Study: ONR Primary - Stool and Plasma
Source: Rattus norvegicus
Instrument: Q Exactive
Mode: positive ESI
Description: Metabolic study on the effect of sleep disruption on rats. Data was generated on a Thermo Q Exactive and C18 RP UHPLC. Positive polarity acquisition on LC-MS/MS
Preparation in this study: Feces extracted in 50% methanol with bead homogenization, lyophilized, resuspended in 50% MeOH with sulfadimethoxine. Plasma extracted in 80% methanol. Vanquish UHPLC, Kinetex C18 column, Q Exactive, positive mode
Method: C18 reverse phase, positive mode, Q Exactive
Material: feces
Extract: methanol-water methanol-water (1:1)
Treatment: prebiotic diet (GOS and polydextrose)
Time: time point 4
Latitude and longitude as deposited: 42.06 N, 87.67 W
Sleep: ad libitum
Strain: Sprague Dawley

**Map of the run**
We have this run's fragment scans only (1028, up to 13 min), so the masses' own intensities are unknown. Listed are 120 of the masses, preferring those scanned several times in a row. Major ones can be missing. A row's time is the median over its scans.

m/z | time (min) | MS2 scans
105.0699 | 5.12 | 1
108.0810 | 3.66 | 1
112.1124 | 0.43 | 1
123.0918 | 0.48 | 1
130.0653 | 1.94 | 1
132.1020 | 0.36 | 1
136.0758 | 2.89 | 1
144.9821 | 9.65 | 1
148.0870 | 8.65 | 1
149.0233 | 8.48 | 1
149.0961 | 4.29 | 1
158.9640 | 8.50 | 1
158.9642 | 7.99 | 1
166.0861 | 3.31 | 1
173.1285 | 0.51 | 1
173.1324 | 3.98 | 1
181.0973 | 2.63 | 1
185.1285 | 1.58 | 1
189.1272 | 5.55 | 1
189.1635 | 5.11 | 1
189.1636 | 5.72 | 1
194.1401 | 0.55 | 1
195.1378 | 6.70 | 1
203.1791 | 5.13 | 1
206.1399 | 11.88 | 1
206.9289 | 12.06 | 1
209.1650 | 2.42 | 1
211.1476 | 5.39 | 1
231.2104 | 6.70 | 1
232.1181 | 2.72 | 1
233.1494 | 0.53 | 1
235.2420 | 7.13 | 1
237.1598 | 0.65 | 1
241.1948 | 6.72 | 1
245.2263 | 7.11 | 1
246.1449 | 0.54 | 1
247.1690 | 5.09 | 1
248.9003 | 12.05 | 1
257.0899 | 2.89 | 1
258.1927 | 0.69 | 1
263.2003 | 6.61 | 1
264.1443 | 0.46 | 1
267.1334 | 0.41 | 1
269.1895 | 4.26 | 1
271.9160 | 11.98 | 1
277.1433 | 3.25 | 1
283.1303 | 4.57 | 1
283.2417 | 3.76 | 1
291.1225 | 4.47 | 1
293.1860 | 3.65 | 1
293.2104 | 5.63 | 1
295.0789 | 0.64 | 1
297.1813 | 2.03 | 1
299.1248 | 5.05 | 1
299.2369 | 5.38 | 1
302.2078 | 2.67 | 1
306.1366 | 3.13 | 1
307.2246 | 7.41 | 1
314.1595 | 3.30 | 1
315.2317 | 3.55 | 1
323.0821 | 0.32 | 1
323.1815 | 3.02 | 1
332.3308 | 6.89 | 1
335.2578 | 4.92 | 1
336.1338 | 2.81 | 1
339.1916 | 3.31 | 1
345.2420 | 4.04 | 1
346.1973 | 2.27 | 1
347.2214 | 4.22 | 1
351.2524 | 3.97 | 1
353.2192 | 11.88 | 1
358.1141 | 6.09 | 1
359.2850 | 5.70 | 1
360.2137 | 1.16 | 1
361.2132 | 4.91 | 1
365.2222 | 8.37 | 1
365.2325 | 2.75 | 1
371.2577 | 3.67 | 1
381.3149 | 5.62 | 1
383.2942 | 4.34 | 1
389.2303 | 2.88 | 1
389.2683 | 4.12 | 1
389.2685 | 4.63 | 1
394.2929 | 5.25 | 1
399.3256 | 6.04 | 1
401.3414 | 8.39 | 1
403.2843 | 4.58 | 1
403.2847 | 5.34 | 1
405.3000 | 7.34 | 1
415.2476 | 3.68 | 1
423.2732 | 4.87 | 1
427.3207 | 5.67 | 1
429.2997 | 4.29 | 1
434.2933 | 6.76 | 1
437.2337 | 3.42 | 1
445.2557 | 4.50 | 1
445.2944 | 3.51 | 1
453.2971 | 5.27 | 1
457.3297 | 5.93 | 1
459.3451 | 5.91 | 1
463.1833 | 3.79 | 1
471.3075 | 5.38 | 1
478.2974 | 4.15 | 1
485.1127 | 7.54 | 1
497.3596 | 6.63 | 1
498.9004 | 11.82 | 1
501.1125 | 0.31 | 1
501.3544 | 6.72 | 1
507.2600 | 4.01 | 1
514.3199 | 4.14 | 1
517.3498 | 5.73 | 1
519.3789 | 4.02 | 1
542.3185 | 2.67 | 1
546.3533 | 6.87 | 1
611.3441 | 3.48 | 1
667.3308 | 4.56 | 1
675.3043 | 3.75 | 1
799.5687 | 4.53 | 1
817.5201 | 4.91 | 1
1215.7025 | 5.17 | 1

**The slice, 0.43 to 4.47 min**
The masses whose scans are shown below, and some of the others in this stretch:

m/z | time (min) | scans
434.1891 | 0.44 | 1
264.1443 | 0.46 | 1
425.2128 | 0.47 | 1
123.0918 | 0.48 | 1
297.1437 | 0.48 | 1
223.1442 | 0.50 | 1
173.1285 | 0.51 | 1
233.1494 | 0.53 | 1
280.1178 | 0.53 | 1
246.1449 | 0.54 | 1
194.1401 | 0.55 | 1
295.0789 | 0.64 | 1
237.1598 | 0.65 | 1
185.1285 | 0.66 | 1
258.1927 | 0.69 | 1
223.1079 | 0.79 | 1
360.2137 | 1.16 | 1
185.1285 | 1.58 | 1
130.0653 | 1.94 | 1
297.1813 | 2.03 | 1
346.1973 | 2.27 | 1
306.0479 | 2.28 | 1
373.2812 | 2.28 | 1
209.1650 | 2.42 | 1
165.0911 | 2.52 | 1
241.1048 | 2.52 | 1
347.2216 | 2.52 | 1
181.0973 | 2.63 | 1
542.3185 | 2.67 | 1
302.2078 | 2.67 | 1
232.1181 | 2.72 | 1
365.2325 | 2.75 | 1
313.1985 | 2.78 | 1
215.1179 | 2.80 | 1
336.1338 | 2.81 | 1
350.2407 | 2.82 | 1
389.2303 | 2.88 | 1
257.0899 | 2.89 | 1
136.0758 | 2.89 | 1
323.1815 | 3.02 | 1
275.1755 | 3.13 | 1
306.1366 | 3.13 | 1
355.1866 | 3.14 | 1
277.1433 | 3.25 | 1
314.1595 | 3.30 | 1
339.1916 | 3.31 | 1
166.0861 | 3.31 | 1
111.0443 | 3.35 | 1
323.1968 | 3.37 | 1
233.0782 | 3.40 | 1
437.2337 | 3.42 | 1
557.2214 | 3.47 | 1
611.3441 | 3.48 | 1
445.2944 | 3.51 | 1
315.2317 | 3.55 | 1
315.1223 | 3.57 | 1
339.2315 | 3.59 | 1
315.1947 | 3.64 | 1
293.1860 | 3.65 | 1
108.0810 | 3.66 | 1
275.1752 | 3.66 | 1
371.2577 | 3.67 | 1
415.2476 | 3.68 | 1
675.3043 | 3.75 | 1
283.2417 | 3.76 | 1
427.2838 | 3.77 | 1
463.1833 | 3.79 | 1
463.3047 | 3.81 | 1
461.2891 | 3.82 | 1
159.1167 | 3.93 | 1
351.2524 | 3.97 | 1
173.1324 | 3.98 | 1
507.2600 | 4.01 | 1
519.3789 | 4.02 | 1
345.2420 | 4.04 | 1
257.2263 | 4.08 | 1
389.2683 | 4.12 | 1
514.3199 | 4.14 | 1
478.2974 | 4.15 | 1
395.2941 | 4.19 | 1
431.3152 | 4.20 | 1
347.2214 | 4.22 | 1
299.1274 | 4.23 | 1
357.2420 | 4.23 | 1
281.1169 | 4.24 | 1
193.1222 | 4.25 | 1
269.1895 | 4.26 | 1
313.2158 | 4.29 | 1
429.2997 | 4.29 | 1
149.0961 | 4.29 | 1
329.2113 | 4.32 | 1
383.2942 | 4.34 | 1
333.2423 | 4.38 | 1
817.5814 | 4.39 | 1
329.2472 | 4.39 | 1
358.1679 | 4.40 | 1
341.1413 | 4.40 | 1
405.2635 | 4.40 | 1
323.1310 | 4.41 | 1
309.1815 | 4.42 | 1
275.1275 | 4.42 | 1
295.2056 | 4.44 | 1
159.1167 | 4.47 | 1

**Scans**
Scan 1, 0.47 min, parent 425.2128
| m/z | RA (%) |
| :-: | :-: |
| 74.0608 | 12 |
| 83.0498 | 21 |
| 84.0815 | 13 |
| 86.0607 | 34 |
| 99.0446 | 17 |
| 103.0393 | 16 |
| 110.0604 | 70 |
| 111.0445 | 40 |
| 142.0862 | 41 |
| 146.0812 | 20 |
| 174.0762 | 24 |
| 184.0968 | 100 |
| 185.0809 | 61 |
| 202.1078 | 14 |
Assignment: Ranked ion formulas (unconfirmed): C17H33N2O10+, score 0.89. If right, neutral C17H32N2O10, [M+H]+. Assuming C17H33N2O10+: assigned ions: 202.1078 C9H16NO4+, 185.0809 C9H13O4+, 184.0968 C9H14NO3+, 174.0762 C7H12NO4+, 146.0812 C6H12NO3+, 142.0862 C7H12NO2+, 111.0445 C6H7O2+, 110.0604 C6H8NO+, 103.0393 C4H7O3+, 99.0446 C5H7O2+, 86.0607 C4H8NO+, 84.0815 C5H10N+, 83.0498 C5H7O+, 74.0608 C3H8NO+. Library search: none.

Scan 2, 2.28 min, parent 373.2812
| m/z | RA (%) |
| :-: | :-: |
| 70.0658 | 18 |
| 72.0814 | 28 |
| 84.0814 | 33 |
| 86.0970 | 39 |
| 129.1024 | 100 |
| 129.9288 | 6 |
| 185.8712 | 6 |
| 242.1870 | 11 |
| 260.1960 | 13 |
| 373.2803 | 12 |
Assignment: [M+H]+ of C18H36N4O4; a weak lead is Lys-Ile-Leu, CCC(C)C(NC(=O)C(N)CCCCN)C(=O)NC(CC(C)C)C(=O)O or something close to it. Likely class: Polypeptides.
Peaks: 70.0658 C4H8N+ | 72.0814 C4H10N+ | 84.0814 C5H10N+ | 86.0970 C5H12N+ | 129.1024 C6H13N2O+ | 242.1870 C12H24N3O2+ loss of C6H13NO2 | 373.2803 precursor

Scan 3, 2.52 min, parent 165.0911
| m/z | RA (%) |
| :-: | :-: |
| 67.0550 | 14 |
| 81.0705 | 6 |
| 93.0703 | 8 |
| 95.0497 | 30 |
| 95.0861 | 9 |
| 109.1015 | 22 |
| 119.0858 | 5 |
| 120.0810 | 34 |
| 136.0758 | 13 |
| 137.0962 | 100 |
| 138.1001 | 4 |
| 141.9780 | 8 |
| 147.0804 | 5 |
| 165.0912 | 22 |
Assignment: Precursor loses CO to 137.0962. Small ions: 137.0962 C9H13O+, 136.0758 C8H10NO+, 120.0810 C8H10N+, 119.0858 C9H11+, 109.1015 C8H13+, 95.0861 C7H11+, 95.0497 C6H7O+, 93.0703 C7H9+, 81.0705 C6H9+. Commonly read as 120.0810 (phenylalanine immonium), though other structures fit. No formula scored well. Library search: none.

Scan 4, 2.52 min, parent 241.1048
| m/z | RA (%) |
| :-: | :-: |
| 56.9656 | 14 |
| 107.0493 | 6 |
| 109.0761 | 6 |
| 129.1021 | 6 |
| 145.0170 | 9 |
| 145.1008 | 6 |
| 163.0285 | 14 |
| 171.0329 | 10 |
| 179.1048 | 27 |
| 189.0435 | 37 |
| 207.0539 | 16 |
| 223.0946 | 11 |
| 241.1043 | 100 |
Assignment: Precursor loses H2O to 223.0946. Small ions: 129.1021 C6H13N2O+, 109.0761 C6H9N2+. No formula scored well. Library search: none.

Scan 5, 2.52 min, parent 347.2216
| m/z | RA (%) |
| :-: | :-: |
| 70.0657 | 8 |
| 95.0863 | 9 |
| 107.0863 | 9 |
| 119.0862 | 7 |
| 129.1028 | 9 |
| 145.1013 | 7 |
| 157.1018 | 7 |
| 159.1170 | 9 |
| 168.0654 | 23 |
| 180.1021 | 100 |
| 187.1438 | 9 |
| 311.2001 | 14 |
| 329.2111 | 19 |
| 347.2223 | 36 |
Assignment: The ion is C21H31O4+. Some main peaks are unassigned, so the spectrum may be mixed.

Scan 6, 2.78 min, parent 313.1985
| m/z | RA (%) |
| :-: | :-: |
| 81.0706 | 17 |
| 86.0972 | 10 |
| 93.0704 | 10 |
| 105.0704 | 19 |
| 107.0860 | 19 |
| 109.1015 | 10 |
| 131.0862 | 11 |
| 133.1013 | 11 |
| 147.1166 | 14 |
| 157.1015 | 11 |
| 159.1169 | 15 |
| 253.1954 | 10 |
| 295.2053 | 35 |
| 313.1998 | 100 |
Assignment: Small ions: 159.1169 C12H15+, 157.1015 C12H13+, 147.1166 C11H15+, 133.1013 C10H13+, 131.0862 C10H11+, 109.1015 C8H13+, 107.0860 C8H11+, 105.0704 C8H9+, 93.0704 C7H9+, 86.0972 C5H12N+, 81.0706 C6H9+. Commonly read as 86.0972 (leucine or isoleucine immonium), though other structures fit. No formula scored well. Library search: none.

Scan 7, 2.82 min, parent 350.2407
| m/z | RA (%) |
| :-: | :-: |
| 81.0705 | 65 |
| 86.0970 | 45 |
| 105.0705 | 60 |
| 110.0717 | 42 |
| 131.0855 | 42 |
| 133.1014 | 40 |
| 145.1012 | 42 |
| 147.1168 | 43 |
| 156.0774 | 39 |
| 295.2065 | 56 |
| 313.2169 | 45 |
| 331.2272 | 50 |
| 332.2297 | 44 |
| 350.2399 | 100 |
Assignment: Small ions: 156.0774 C6H10N3O2+, 147.1168 C11H15+, 145.1012 C11H13+, 133.1014 C10H13+, 131.0855 C10H11+, 110.0717 C5H8N3+, 105.0705 C8H9+, 86.0970 C5H12N+, 81.0705 C6H9+. Commonly read as 110.0717 (histidine immonium), 86.0970 (leucine or isoleucine immonium), though other structures fit. No formula scored well. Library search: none.

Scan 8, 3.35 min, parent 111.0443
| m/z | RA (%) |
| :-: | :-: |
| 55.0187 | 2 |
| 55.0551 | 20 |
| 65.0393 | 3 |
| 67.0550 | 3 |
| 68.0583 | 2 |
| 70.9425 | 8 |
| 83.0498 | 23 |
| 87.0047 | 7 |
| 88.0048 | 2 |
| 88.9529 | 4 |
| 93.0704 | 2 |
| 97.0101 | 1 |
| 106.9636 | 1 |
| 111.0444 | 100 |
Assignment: The ion is C6H7O2+.
Peaks: 55.0187 C3H3O+ loss of C3H4O | 55.0551 C4H7+ loss of C2O2 | 65.0393 C5H5+ loss of CH2O2 | 67.0550 C5H7+ loss of CO2 | 83.0498 C5H7O+ loss of CO | 111.0444 precursor

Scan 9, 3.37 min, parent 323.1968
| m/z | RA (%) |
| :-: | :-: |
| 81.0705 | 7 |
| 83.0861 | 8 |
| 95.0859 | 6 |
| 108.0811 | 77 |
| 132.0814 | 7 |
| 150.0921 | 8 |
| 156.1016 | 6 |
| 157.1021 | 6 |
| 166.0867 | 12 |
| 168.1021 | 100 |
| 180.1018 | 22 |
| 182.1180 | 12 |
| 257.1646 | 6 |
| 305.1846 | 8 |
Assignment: Ion formula probably C17H27N2O4+.
Peaks: 81.0705 C6H9+ | 83.0861 C6H11+ | 95.0859 C7H11+ | 108.0811 C7H10N+ | 132.0814 C9H10N+ loss of C8H17NO4 | 150.0921 C9H12NO+ loss of C8H15NO3 | 156.1016 C8H14NO2+ loss of C9H13NO2 | 157.1021 C12H13+ loss of C5H14N2O4 | 166.0867 C9H12NO2+ loss of C8H15NO2 | 168.1021 C9H14NO2+ loss of C8H13NO2 | 180.1018 C10H14NO2+ loss of C7H13NO2 | 182.1180 C10H16NO2+ loss of C7H11NO2 | 257.1646 C16H21N2O+

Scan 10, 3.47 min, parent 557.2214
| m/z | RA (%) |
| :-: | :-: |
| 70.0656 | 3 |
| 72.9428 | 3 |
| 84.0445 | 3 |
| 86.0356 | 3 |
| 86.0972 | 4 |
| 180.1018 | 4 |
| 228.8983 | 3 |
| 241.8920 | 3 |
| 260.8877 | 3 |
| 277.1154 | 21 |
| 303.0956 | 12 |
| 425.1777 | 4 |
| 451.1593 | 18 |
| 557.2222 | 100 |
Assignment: Small ions: 84.0445 C4H6NO+, 70.0656 C4H8N+. Commonly read as 84.0445 (glutamate or glutamine fragment), though other structures fit. No formula scored well. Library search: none.

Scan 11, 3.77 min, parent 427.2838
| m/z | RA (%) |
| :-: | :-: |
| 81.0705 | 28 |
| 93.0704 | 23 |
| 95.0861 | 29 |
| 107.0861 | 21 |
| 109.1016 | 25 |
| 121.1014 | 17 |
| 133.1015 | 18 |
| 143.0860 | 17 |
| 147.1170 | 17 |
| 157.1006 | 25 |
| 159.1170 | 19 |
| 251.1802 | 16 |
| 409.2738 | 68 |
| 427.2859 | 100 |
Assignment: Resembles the [M+H-H2O]+ spectrum of 9-acetyl-17-hydroxy-10,14-dimethyl-20-oxahexacyclo[11.9.0.0<2,10>.0<4,9>.0<14, 19>.0<19,21>]docosane (CC(=O)C12CCCCC1CC1C3CC4OC45CC(O)CCC5(C)C3CCC12C, m/z 369.2788); the precursor differs by +C2H2O2. 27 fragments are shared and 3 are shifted. That gives C27H39O4+. The link is tentative.
Peaks: 81.0705 C6H9+ | 93.0704 C7H9+ | 95.0861 C7H11+ | 107.0861 C8H11+ | 109.1016 C8H13+ | 121.1014 C9H13+ | 133.1015 C10H13+ | 143.0860 C11H11+ | 147.1170 C11H15+ | 157.1006 C12H13+ | 159.1170 C12H15+ | 409.2738 C27H37O3+ loss of H2O | 427.2859 precursor

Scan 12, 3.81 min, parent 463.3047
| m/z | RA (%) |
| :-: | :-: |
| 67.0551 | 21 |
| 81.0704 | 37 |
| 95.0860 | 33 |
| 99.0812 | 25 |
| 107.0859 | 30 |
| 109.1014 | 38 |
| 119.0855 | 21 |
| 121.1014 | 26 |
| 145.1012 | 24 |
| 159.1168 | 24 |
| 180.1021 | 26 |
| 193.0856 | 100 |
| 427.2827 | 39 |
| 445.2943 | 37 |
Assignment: The ion is C27H43O6+.
Peaks: 67.0551 C5H7+ | 81.0704 C6H9+ | 95.0860 C7H11+ | 99.0812 C6H11O+ | 107.0859 C8H11+ | 109.1014 C8H13+ | 119.0855 C9H11+ | 121.1014 C9H13+ | 145.1012 C11H13+ | 159.1168 C12H15+ | 193.0856 C11H13O3+ | 445.2943 C27H41O5+ loss of H2O

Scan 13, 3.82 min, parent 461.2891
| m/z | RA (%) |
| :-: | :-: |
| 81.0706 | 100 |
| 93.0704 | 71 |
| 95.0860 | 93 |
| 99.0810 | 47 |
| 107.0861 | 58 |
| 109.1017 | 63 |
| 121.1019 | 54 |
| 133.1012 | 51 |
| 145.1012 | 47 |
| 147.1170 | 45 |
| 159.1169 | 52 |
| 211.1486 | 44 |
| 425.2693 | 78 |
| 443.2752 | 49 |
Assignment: The ion is C27H41O6+.
Peaks: 81.0706 C6H9+ | 93.0704 C7H9+ | 95.0860 C7H11+ | 99.0810 C6H11O+ | 107.0861 C8H11+ | 109.1017 C8H13+ | 121.1019 C9H13+ | 133.1012 C10H13+ | 145.1012 C11H13+ | 147.1170 C11H15+ | 159.1169 C12H15+ | 211.1486 C16H19+ | 425.2693 C27H37O4+ loss of 2 H2O

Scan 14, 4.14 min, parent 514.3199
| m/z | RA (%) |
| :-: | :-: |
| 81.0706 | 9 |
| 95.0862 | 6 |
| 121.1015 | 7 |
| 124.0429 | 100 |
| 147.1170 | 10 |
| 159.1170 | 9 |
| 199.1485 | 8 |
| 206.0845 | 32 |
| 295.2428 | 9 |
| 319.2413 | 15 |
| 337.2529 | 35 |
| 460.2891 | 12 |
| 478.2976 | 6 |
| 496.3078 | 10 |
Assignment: [M+H]+ of C27H47NO6S; a weak lead is CC(CCC(=O)NCCS(C)(=O)=O)C1CCC2C3C(O)CC4CC(O)CCC4(C)C3CC(O)C12C or something close to it. Likely class: Steroids and steroid derivatives.
Possible structures for C27H47NO6S [M+H]+ (probability): CC(CCC(=O)NCCS(C)(=O)=O)C1CCC2C3C(O)CC4CC(O)CCC4(C)C3CC(O)C12C, p=0.25 | CC(CCC(=O)NCCS(C)(=O)=O)C1CCC2C3C(O)C(O)C4CC(O)CCC4(C)C3CCC12C (in silico), p=0.06 | other, p=0.69
Peaks: 81.0706 C6H9+ | 95.0862 C7H11+ | 121.1015 C9H13+ | 124.0429 C3H10NO2S+ | 147.1170 C11H15+ | 159.1170 C12H15+ | 199.1485 C15H19+ | 206.0845 C8H16NO3S+ | 337.2529 C24H33O+ | 460.2891 C27H42NO3S+ loss of 3 H2O

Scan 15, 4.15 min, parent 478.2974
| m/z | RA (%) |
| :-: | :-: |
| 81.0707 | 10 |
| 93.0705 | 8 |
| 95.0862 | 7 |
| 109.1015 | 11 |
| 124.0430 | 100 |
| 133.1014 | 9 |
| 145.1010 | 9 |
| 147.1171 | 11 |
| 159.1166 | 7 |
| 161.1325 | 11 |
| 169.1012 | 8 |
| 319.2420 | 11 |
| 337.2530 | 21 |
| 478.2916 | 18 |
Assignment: Elutes with scan 14, and together they fit one molecule, C27H47NO6S, as [M+H]+ there and [M+H-2H2O]+ here. The ion is then C27H44NO4S+.
Peaks: 81.0707 C6H9+ | 93.0705 C7H9+ | 95.0862 C7H11+ | 109.1015 C8H13+ | 124.0430 C3H10NO2S+ | 133.1014 C10H13+ | 145.1010 C11H13+ | 147.1171 C11H15+ | 159.1166 C12H15+ | 161.1325 C12H17+ | 169.1012 C13H13+ | 319.2420 C24H31+ | 337.2530 C24H33O+

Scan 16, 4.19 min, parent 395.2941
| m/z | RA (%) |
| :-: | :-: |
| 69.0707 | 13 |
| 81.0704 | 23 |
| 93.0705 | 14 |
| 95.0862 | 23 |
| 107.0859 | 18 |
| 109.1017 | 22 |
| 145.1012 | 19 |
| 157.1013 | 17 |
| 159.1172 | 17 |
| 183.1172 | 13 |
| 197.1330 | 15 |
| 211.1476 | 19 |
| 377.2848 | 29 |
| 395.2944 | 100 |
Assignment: The ion is C27H39O2+.
Peaks: 69.0707 C5H9+ | 81.0704 C6H9+ | 93.0705 C7H9+ | 95.0862 C7H11+ | 107.0859 C8H11+ | 109.1017 C8H13+ | 145.1012 C11H13+ | 157.1013 C12H13+ | 159.1172 C12H15+ | 183.1172 C14H15+ | 197.1330 C15H17+ loss of C12H22O2 | 211.1476 C16H19+ loss of C11H20O2 | 377.2848 C27H37O+ loss of H2O | 395.2944 precursor

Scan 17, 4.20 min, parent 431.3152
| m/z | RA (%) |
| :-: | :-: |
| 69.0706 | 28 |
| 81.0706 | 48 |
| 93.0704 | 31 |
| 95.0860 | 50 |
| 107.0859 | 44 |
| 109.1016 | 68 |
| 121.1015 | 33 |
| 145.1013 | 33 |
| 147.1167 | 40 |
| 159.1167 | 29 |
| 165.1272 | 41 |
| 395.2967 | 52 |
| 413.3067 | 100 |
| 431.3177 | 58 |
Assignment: The ion is C27H43O4+. Likely class: Steroids and steroid derivatives.
Peaks: 69.0706 C5H9+ | 81.0706 C6H9+ | 93.0704 C7H9+ | 95.0860 C7H11+ | 107.0859 C8H11+ | 109.1016 C8H13+ | 121.1015 C9H13+ | 145.1013 C11H13+ | 147.1167 C11H15+ | 159.1167 C12H15+ | 165.1272 C11H17O+ | 395.2967 C27H39O2+ loss of 2 H2O | 413.3067 C27H41O3+ loss of H2O | 431.3177 precursor

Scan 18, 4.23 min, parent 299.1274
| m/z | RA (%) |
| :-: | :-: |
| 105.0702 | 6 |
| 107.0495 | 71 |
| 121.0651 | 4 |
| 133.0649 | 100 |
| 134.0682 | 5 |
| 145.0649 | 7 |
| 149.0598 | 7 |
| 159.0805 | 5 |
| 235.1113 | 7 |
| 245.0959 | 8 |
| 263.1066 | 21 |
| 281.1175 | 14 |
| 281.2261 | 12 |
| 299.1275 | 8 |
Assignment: [M+H]+ of Enterolactone (C18H18O4); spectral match. Oc1cccc(CC2COC(=O)C2Cc2cccc(O)c2)c1 Regioisomers cannot be ruled out by MS2.
Peaks: 105.0702 C8H9+ loss of C10H10O4 | 107.0495 C7H7O+ loss of C11H12O3 | 121.0651 C8H9O+ loss of C10H10O3 | 133.0649 C9H9O+ loss of C9H10O3 | 145.0649 C10H9O+ loss of C8H10O3 | 149.0598 C9H9O2+ loss of C9H10O2 | 159.0805 C11H11O+ loss of C7H8O3 | 235.1113 C17H15O+ loss of CH2O2 + H2O | 245.0959 C18H13O+ loss of 3 H2O | 263.1066 C18H15O2+ loss of 2 H2O | 281.1175 C18H17O3+ loss of H2O | 299.1275 precursor

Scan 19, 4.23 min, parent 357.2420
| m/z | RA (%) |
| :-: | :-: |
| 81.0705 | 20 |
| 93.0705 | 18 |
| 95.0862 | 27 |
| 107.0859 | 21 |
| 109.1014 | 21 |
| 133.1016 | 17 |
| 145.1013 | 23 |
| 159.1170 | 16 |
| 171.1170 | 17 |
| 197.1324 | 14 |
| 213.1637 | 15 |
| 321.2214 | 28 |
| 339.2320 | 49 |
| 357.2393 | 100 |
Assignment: Level 3: related to the [M+H-H2O]+ ion of Gitoxigenin, CC12CCC(O)CC1CCC1C2CCC2(C)C(C3=CC(=O)OC3)C(O)CC12O, with -O (-15.9949 Da). 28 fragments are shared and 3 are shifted. Ion formula C23H33O3+. The formula is firmer than the structure.
Peaks: 81.0705 C6H9+ | 93.0705 C7H9+ | 95.0862 C7H11+ | 107.0859 C8H11+ | 109.1014 C8H13+ | 133.1016 C10H13+ | 145.1013 C11H13+ | 159.1170 C12H15+ loss of C11H18O3 | 171.1170 C13H15+ loss of C10H18O3 | 197.1324 C15H17+ loss of C8H16O3 | 321.2214 C23H29O+ loss of 2 H2O | 339.2320 C23H31O2+ loss of H2O | 357.2393 precursor

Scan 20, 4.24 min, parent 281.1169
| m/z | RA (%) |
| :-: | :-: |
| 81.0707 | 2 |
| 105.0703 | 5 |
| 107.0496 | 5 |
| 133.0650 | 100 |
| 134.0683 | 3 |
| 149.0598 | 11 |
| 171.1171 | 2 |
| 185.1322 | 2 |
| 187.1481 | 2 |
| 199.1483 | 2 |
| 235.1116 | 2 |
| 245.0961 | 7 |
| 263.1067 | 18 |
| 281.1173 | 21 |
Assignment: Appears at about the same time as scan 18, and together they fit one molecule, C18H18O4, as [M+H]+ there and [M+H-H2O]+ here. So this ion is probably C18H17O3+.
Peaks: 105.0703 C8H9+ loss of C10H8O3 | 107.0496 C7H7O+ loss of C11H10O2 | 133.0650 C9H9O+ loss of C9H8O2 | 149.0598 C9H9O2+ loss of C9H8O | 245.0961 C18H13O+ loss of 2 H2O | 263.1067 C18H15O2+ loss of H2O | 281.1173 precursor

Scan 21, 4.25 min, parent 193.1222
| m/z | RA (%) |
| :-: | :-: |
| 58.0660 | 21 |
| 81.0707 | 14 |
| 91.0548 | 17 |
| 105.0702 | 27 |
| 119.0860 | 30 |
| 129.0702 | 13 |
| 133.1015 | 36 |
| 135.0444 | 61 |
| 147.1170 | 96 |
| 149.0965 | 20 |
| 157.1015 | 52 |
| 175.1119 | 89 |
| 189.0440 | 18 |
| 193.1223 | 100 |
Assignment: The ion is C12H17O2+.
Peaks: 81.0707 C6H9+ loss of C6H8O2 | 91.0548 C7H7+ loss of C5H10O2 | 105.0702 C8H9+ loss of C4H8O2 | 119.0860 C9H11+ loss of C3H6O2 | 129.0702 C10H9+ | 133.1015 C10H13+ loss of C2H4O2 | 135.0444 C8H7O2+ loss of C4H10 | 147.1170 C11H15+ loss of CH2O2 | 149.0965 C10H13O+ loss of C2H4O | 157.1015 C12H13+ loss of 2 H2O | 175.1119 C12H15O+ loss of H2O | 193.1223 precursor

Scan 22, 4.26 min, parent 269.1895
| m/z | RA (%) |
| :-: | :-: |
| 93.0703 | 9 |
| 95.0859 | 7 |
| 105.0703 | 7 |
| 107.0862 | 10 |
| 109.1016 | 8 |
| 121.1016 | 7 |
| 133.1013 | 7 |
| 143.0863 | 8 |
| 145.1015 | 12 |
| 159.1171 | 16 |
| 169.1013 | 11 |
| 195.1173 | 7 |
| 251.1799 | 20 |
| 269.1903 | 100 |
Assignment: The ion is C19H25O+. Likely class: Steroids and steroid derivatives.
Peaks: 93.0703 C7H9+ loss of C12H16O | 95.0859 C7H11+ loss of C12H14O | 105.0703 C8H9+ loss of C11H16O | 107.0862 C8H11+ loss of C11H14O | 109.1016 C8H13+ loss of C11H12O | 121.1016 C9H13+ loss of C10H12O | 133.1013 C10H13+ loss of C9H12O | 143.0863 C11H11+ loss of C8H14O | 145.1015 C11H13+ loss of C8H12O | 159.1171 C12H15+ loss of C7H10O | 169.1013 C13H13+ loss of C6H12O | 195.1173 C15H15+ loss of C4H10O | 251.1799 C19H23+ loss of H2O | 269.1903 precursor

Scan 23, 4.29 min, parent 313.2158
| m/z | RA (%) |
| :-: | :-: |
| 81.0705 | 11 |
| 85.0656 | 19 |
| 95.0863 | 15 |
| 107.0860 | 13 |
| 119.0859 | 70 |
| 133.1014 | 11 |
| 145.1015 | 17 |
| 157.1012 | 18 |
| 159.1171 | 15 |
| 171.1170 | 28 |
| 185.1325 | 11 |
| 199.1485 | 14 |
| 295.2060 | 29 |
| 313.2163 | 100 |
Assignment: Ion formula probably C21H29O2+.
Peaks: 81.0705 C6H9+ | 85.0656 C5H9O+ | 95.0863 C7H11+ | 107.0860 C8H11+ | 119.0859 C9H11+ loss of C12H18O2 | 133.1014 C10H13+ loss of C11H16O2 | 145.1015 C11H13+ loss of C10H16O2 | 157.1012 C12H13+ loss of C9H16O2 | 159.1171 C12H15+ loss of C9H14O2 | 171.1170 C13H15+ loss of C8H14O2 | 185.1325 C14H17+ loss of C7H12O2 | 199.1485 C15H19+ loss of C6H10O2 | 295.2060 C21H27O+ loss of H2O | 313.2163 precursor

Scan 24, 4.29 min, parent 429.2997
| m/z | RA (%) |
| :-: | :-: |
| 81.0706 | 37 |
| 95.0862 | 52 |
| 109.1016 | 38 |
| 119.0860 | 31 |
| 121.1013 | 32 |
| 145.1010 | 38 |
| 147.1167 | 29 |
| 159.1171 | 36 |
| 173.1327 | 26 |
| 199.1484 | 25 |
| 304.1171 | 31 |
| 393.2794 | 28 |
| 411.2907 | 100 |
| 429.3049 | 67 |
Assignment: Level 3: related to the [M+H-H2O]+ ion of Gitoxigenin, CC12CCC(O)CC1CCC1C2CCC2(C)C(C3=CC(=O)OC3)C(O)CC12O, with +C4H8 (+56.0626 Da). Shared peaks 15, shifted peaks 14. Ion formula C27H41O4+. The scaffold is a hypothesis.
Peaks: 81.0706 C6H9+ | 95.0862 C7H11+ | 109.1016 C8H13+ | 119.0860 C9H11+ | 121.1013 C9H13+ | 145.1010 C11H13+ | 147.1167 C11H15+ | 159.1171 C12H15+ | 173.1327 C13H17+ | 199.1484 C15H19+ | 393.2794 C27H37O2+ loss of 2 H2O | 411.2907 C27H39O3+ loss of H2O | 429.3049 precursor

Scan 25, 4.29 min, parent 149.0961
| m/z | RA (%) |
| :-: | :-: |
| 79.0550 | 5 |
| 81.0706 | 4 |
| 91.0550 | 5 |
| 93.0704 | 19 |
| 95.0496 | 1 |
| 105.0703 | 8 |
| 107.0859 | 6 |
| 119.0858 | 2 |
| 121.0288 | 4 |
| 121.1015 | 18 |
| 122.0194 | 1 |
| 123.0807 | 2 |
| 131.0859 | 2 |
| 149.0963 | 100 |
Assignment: The ion is C10H13O+.
Possible structures for C10H12O [M+H]+ (probability): Mesitaldehyde, Cc1cc(C)c(C=O)c(C)c1, p=0.05 | Cuminaldehyde, CC(C)c1ccc(C=O)cc1, p=0.03 | 2,4,5-trimethylbenzaldehyde, Cc1cc(C)c(C=O)cc1C, p=0.03 | other, p=0.89
Peaks: 79.0550 C6H7+ loss of C4H6O | 81.0706 C6H9+ loss of C4H4O | 91.0550 C7H7+ loss of C3H6O | 93.0704 C7H9+ loss of C3H4O | 95.0496 C6H7O+ loss of C4H6 | 105.0703 C8H9+ loss of C2H4O | 107.0859 C8H11+ loss of C2H2O | 119.0858 C9H11+ loss of CH2O | 121.1015 C9H13+ loss of CO | 123.0807 C8H11O+ loss of C2H2 | 131.0859 C10H11+ loss of H2O | 149.0963 precursor

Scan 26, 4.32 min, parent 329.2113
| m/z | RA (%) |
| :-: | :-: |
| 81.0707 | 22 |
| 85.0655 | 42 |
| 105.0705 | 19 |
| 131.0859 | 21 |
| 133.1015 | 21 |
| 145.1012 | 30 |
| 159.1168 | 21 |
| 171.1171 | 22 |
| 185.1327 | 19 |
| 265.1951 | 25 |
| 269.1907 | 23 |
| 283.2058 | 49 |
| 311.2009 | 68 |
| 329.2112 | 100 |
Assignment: The ion is C21H29O3+.
Peaks: 81.0707 C6H9+ | 85.0655 C5H9O+ | 105.0705 C8H9+ | 131.0859 C10H11+ loss of C11H18O3 | 133.1015 C10H13+ loss of C11H16O3 | 145.1012 C11H13+ loss of C10H16O3 | 159.1168 C12H15+ loss of C9H14O3 | 171.1171 C13H15+ loss of C8H14O3 | 185.1327 C14H17+ loss of C7H12O3 | 265.1951 C20H25+ loss of CH2O2 + H2O | 269.1907 C19H25O+ loss of C2H4O2 | 283.2058 C20H27O+ loss of CH2O2 | 311.2009 C21H27O2+ loss of H2O | 329.2112 precursor

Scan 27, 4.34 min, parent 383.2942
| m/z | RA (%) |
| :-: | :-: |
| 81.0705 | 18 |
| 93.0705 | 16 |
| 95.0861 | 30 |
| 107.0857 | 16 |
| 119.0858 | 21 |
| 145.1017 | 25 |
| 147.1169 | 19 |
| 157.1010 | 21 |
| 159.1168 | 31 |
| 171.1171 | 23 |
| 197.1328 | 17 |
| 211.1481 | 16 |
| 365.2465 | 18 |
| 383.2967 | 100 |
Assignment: The ion is C26H39O2+. Likely class: Steroids and steroid derivatives.
Peaks: 81.0705 C6H9+ | 93.0705 C7H9+ | 95.0861 C7H11+ | 107.0857 C8H11+ | 119.0858 C9H11+ | 145.1017 C11H13+ | 147.1169 C11H15+ | 157.1010 C12H13+ | 159.1168 C12H15+ | 171.1171 C13H15+ | 197.1328 C15H17+ loss of C11H22O2 | 211.1481 C16H19+ loss of C10H20O2 | 383.2967 precursor

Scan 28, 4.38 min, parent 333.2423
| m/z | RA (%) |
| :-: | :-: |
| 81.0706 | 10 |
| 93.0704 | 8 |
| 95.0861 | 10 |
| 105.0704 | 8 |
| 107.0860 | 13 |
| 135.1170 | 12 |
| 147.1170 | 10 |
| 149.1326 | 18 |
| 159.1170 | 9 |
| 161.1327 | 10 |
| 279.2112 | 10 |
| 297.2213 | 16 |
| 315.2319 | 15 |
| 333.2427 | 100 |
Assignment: C21H33O3+; most likely C21H32O3 as [M+H]+. No structure assigned. Likely class: Steroids and steroid derivatives.
Peaks: 81.0706 C6H9+ | 93.0704 C7H9+ | 95.0861 C7H11+ | 105.0704 C8H9+ | 107.0860 C8H11+ | 135.1170 C10H15+ loss of C11H18O3 | 147.1170 C11H15+ loss of C10H18O3 | 149.1326 C11H17+ loss of C10H16O3 | 159.1170 C12H15+ loss of C9H18O3 | 161.1327 C12H17+ loss of C9H16O3 | 279.2112 C21H27+ loss of 3 H2O | 297.2213 C21H29O+ loss of 2 H2O | 315.2319 C21H31O2+ loss of H2O | 333.2427 precursor

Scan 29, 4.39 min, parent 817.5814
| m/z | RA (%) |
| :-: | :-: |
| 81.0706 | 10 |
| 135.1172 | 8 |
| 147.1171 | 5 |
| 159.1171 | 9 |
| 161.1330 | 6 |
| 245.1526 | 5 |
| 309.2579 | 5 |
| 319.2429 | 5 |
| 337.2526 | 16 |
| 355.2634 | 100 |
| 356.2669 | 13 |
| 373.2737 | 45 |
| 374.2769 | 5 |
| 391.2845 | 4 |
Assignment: The ion is C48H81O10+. Likely class: Steroids and steroid derivatives.
Peaks: 81.0706 C6H9+ | 135.1172 C10H15+ | 147.1171 C11H15+ | 159.1171 C12H15+ | 161.1330 C12H17+ | 309.2579 C23H33+ | 319.2429 C24H31+ | 337.2526 C24H33O+ | 355.2634 C24H35O2+ | 373.2737 C24H37O3+ | 391.2845 C24H39O4+

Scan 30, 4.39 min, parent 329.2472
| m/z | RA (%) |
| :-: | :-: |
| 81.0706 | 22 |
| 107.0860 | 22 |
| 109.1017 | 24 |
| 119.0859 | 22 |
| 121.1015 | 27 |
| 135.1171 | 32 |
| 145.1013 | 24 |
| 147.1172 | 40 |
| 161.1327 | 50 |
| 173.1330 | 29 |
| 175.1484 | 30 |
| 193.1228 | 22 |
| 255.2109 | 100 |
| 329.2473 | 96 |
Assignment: The ion is C22H33O2+. Likely class: Steroids and steroid derivatives.
Peaks: 81.0706 C6H9+ | 107.0860 C8H11+ | 109.1017 C8H13+ | 119.0859 C9H11+ | 121.1015 C9H13+ | 135.1171 C10H15+ loss of C12H18O2 | 145.1013 C11H13+ loss of C11H20O2 | 147.1172 C11H15+ loss of C11H18O2 | 161.1327 C12H17+ loss of C10H16O2 | 173.1330 C13H17+ loss of C9H16O2 | 175.1484 C13H19+ loss of C9H14O2 | 193.1228 C12H17O2+ loss of C10H16 | 255.2109 C19H27+ loss of C3H6O2 | 329.2473 precursor

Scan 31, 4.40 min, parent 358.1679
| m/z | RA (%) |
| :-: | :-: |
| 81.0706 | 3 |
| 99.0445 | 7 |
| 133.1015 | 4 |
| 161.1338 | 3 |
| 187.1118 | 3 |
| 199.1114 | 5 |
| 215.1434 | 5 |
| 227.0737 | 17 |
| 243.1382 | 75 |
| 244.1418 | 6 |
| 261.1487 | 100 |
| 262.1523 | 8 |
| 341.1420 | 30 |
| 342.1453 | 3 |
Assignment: C17H28NO5S+; most likely C17H24O5S as [M+NH4]+. No structure assigned.
Peaks: 99.0445 C5H7O2+ | 133.1015 C10H13+ | 199.1114 C14H15O+ | 215.1434 C15H19O+ | 227.0737 C11H15O3S+ loss of C6H13NO2 | 243.1382 C16H19O2+ | 261.1487 C16H21O3+ | 341.1420 C17H25O5S+ loss of NH3

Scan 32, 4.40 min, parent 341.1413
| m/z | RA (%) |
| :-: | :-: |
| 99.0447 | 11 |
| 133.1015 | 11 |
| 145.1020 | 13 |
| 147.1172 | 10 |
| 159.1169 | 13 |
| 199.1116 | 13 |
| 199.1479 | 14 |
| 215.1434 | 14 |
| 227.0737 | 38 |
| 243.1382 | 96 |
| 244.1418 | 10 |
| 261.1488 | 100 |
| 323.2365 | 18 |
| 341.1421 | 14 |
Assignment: Comes out with scan 31, and the two masses fit one molecule, C17H24O5S, as [M+NH4]+ there and [M+H]+ here. The ion is then C17H25O5S+.
Peaks: 99.0447 C5H7O2+ | 133.1015 C10H13+ | 145.1020 C11H13+ loss of C6H12O5S | 147.1172 C11H15+ loss of C6H10O5S | 159.1169 C12H15+ loss of C5H10O5S | 199.1116 C14H15O+ | 199.1479 C15H19+ loss of C2H6O5S | 215.1434 C15H19O+ loss of C2H6O4S | 227.0737 C11H15O3S+ loss of C6H10O2 | 243.1382 C16H19O2+ | 261.1488 C16H21O3+ loss of CH4O2S | 341.1421 precursor

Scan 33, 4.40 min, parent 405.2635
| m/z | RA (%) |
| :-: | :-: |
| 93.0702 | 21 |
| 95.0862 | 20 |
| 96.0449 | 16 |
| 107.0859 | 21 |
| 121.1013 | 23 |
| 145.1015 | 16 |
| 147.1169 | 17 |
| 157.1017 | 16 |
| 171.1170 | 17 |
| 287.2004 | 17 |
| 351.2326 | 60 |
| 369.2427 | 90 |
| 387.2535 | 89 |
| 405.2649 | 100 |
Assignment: Level 3: related to the [M+H-H2O]+ ion of cholic acid, CC(CCC(=O)O)C1CCC2C3C(O)CC4CC(O)CCC4(C)C3CC(O)C12C, with +O -H2 (+13.9793 Da). 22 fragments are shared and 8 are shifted. Ion formula C24H37O5+. The formula is firmer than the structure.
Peaks: 93.0702 C7H9+ | 95.0862 C7H11+ | 107.0859 C8H11+ | 121.1013 C9H13+ | 145.1015 C11H13+ | 147.1169 C11H15+ | 157.1017 C12H13+ | 171.1170 C13H15+ | 351.2326 C24H31O2+ loss of 3 H2O | 369.2427 C24H33O3+ loss of 2 H2O | 387.2535 C24H35O4+ loss of H2O | 405.2649 precursor

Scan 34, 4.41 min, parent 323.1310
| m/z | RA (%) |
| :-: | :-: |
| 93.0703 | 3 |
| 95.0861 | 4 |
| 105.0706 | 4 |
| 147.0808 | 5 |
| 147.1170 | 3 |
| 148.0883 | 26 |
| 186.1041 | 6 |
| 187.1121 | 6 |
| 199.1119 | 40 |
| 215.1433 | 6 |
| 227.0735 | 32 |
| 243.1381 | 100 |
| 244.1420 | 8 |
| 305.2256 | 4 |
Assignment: Elutes with scan 31, and together they fit one molecule, C17H24O5S, as [M+NH4]+ there and [M+H-H2O]+ here. Going by this scan only: Ranked ion formulas (unconfirmed): C17H23O4S+, score 0.83. Assuming C17H23O4S+: assigned product ions: 243.1381 C16H19O2+, 227.0735 C11H15O3S+, 215.1433 C15H19O+, 199.1119 C14H15O+, 187.1121 C13H15O+, 147.0808 C10H11O+, 105.0706 C8H9+. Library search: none.

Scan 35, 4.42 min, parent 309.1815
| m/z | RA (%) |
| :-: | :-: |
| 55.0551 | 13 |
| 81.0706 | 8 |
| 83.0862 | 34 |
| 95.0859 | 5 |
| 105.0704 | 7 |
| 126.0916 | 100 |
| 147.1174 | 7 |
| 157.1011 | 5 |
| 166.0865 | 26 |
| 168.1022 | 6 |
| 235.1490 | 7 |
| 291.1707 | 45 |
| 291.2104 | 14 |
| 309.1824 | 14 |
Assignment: Ion formula probably C19H26NaO2+. This ion alone may not settle the call.

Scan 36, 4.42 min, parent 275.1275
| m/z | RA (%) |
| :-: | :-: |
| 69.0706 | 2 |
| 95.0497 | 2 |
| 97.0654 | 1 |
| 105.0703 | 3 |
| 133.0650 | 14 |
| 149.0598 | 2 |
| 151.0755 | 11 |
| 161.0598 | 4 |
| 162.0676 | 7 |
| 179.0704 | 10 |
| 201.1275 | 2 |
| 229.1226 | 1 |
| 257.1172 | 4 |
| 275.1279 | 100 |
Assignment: The ion is C16H19O4+.
Peaks: 69.0706 C5H9+ | 95.0497 C6H7O+ loss of C10H12O3 | 97.0654 C6H9O+ loss of C10H10O3 | 105.0703 C8H9+ loss of C8H10O4 | 133.0650 C9H9O+ loss of C7H10O3 | 149.0598 C9H9O2+ loss of C7H10O2 | 151.0755 C9H11O2+ loss of C7H8O2 | 161.0598 C10H9O2+ loss of C6H10O2 | 162.0676 C10H10O2+• | 179.0704 C10H11O3+ loss of C6H8O | 201.1275 C14H17O+ loss of C2H2O3 | 229.1226 C15H17O2+ loss of CH2O2 | 257.1172 C16H17O3+ loss of H2O | 275.1279 precursor

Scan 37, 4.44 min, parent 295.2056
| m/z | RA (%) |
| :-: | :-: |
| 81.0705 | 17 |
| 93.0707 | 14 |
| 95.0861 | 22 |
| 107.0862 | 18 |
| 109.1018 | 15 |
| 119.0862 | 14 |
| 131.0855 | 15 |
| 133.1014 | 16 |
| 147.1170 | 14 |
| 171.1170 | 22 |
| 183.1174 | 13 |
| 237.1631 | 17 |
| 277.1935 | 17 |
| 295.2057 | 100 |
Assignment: The ion is C21H27O+.
Peaks: 81.0705 C6H9+ | 93.0707 C7H9+ | 95.0861 C7H11+ | 107.0862 C8H11+ loss of C13H16O | 109.1018 C8H13+ loss of C13H14O | 119.0862 C9H11+ loss of C12H16O | 131.0855 C10H11+ loss of C11H16O | 133.1014 C10H13+ loss of C11H14O | 147.1170 C11H15+ loss of C10H12O | 171.1170 C13H15+ loss of C8H12O | 183.1174 C14H15+ loss of C7H12O | 295.2057 precursor

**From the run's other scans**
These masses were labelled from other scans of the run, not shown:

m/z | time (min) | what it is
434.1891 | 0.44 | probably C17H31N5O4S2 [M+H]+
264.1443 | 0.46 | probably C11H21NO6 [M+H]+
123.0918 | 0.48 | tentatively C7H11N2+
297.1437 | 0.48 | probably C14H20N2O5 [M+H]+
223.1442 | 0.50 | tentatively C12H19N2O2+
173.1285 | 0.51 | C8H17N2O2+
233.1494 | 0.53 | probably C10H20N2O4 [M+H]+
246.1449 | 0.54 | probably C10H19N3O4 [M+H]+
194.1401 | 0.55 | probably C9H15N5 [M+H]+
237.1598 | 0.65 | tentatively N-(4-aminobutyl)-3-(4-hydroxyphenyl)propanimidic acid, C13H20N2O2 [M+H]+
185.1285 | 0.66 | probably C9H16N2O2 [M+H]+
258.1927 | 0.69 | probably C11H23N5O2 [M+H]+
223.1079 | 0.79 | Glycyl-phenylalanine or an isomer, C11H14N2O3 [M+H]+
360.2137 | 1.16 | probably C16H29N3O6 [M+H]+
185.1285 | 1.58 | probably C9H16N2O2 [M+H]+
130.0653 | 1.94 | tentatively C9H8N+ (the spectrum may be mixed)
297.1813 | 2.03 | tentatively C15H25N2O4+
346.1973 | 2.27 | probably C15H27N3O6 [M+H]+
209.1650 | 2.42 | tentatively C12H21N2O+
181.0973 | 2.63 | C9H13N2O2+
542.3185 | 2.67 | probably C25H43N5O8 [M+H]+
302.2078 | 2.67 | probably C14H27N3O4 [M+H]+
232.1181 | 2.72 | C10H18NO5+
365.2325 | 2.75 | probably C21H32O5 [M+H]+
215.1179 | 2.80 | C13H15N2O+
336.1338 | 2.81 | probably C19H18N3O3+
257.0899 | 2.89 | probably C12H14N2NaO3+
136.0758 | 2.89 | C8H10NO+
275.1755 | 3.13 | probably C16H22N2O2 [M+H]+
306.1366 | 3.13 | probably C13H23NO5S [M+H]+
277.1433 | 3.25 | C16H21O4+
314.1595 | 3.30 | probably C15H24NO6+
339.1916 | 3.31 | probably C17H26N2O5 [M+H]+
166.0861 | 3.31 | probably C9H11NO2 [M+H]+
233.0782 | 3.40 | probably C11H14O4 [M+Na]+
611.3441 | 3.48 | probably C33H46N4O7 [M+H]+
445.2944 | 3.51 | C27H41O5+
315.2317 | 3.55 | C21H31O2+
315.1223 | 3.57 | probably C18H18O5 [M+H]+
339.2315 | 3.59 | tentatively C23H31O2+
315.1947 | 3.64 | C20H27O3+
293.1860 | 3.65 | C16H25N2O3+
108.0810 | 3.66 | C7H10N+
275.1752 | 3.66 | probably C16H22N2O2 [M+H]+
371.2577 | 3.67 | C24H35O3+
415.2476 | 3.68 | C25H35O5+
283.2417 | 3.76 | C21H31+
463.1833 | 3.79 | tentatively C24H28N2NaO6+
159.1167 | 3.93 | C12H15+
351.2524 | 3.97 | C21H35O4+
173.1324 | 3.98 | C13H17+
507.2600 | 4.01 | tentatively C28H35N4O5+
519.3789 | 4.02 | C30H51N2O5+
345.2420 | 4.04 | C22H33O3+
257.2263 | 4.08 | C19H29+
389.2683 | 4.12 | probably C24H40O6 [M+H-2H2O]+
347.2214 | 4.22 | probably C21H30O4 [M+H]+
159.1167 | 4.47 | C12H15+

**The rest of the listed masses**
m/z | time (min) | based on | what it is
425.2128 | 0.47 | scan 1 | unassigned
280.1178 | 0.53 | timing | probably [M+H-NH3]+ of the molecule that gives 297.1437 (C14H20N2O5)
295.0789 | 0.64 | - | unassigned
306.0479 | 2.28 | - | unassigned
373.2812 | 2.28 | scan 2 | tentatively Lys-Ile-Leu or an isomer, C18H36N4O4 [M+H]+
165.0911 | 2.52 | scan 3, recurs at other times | unassigned (perhaps background, or a peak's tail)
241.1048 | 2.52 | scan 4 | unassigned
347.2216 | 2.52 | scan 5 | probably C21H31O4+ (the spectrum may be mixed)
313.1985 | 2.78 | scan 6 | unassigned
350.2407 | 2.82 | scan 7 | unassigned
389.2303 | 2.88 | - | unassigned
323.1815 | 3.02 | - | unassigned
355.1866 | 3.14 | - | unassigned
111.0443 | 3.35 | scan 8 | C6H7O2+
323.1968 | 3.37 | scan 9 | tentatively C17H27N2O4+
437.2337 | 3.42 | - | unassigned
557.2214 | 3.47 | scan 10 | unassigned
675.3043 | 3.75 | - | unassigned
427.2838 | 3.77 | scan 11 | C27H39O4+
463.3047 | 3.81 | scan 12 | C27H43O6+
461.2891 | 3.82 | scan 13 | C27H41O6+
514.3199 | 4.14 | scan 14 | tentatively CC(CCC(=O)NCCS(C)(=O)=O)C1CCC2C3C(O)CC4CC(O)CCC4(C)C3CC(O)C12C or an isomer, C27H47NO6S [M+H]+
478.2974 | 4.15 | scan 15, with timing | probably [M+H-2H2O]+ of the molecule that gives 514.3199 (C27H47NO6S)
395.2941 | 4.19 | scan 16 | C27H39O2+
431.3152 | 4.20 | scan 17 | C27H43O4+
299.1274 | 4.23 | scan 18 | putatively Enterolactone, C18H18O4 [M+H]+
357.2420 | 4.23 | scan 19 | C23H33O3+
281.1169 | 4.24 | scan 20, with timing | probably [M+H-H2O]+ of the molecule that gives 299.1274 (putatively Enterolactone)
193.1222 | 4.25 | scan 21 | C12H17O2+
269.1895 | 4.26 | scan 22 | C19H25O+
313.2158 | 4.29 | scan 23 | tentatively C21H29O2+
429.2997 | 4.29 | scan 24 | C27H41O4+
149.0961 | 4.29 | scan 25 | C10H13O+
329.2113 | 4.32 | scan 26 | C21H29O3+
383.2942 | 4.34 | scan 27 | C26H39O2+
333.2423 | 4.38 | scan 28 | probably C21H32O3 [M+H]+
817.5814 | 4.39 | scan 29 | C48H81O10+
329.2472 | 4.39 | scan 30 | C22H33O2+
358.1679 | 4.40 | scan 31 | probably C17H24O5S [M+NH4]+
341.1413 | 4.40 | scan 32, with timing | probably [M+H]+ of the molecule that gives 358.1679 (C17H24O5S)
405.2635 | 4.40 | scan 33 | C24H37O5+
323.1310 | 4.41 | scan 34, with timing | probably [M+H-H2O]+ of the molecule that gives 358.1679 (C17H24O5S)
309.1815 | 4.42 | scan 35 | tentatively C19H26NaO2+
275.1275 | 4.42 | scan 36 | C16H19O4+
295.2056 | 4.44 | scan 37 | C21H27O+

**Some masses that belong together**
- At 0.48 min, 2 masses probably come from one molecule, C14H20N2O5: 297.1437 [M+H]+ and 280.1178 [M+H-NH3]+.
- At 4.14 min, 2 masses probably come from one molecule, tentatively CC(CCC(=O)NCCS(C)(=O)=O)C1CCC2C3C(O)CC4CC(O)CCC4(C)C3CC(O)C12C or an isomer (C27H47NO6S): 514.3199 [M+H]+ and 478.2974 [M+H-2H2O]+.
- At 4.23 min, 2 masses probably come from one molecule, putatively Enterolactone (C18H18O4): 299.1274 [M+H]+ and 281.1169 [M+H-H2O]+.
- At 4.40 min, 3 masses probably come from one molecule, C17H24O5S: 358.1679 [M+NH4]+, 341.1413 [M+H]+ and 323.1310 [M+H-H2O]+.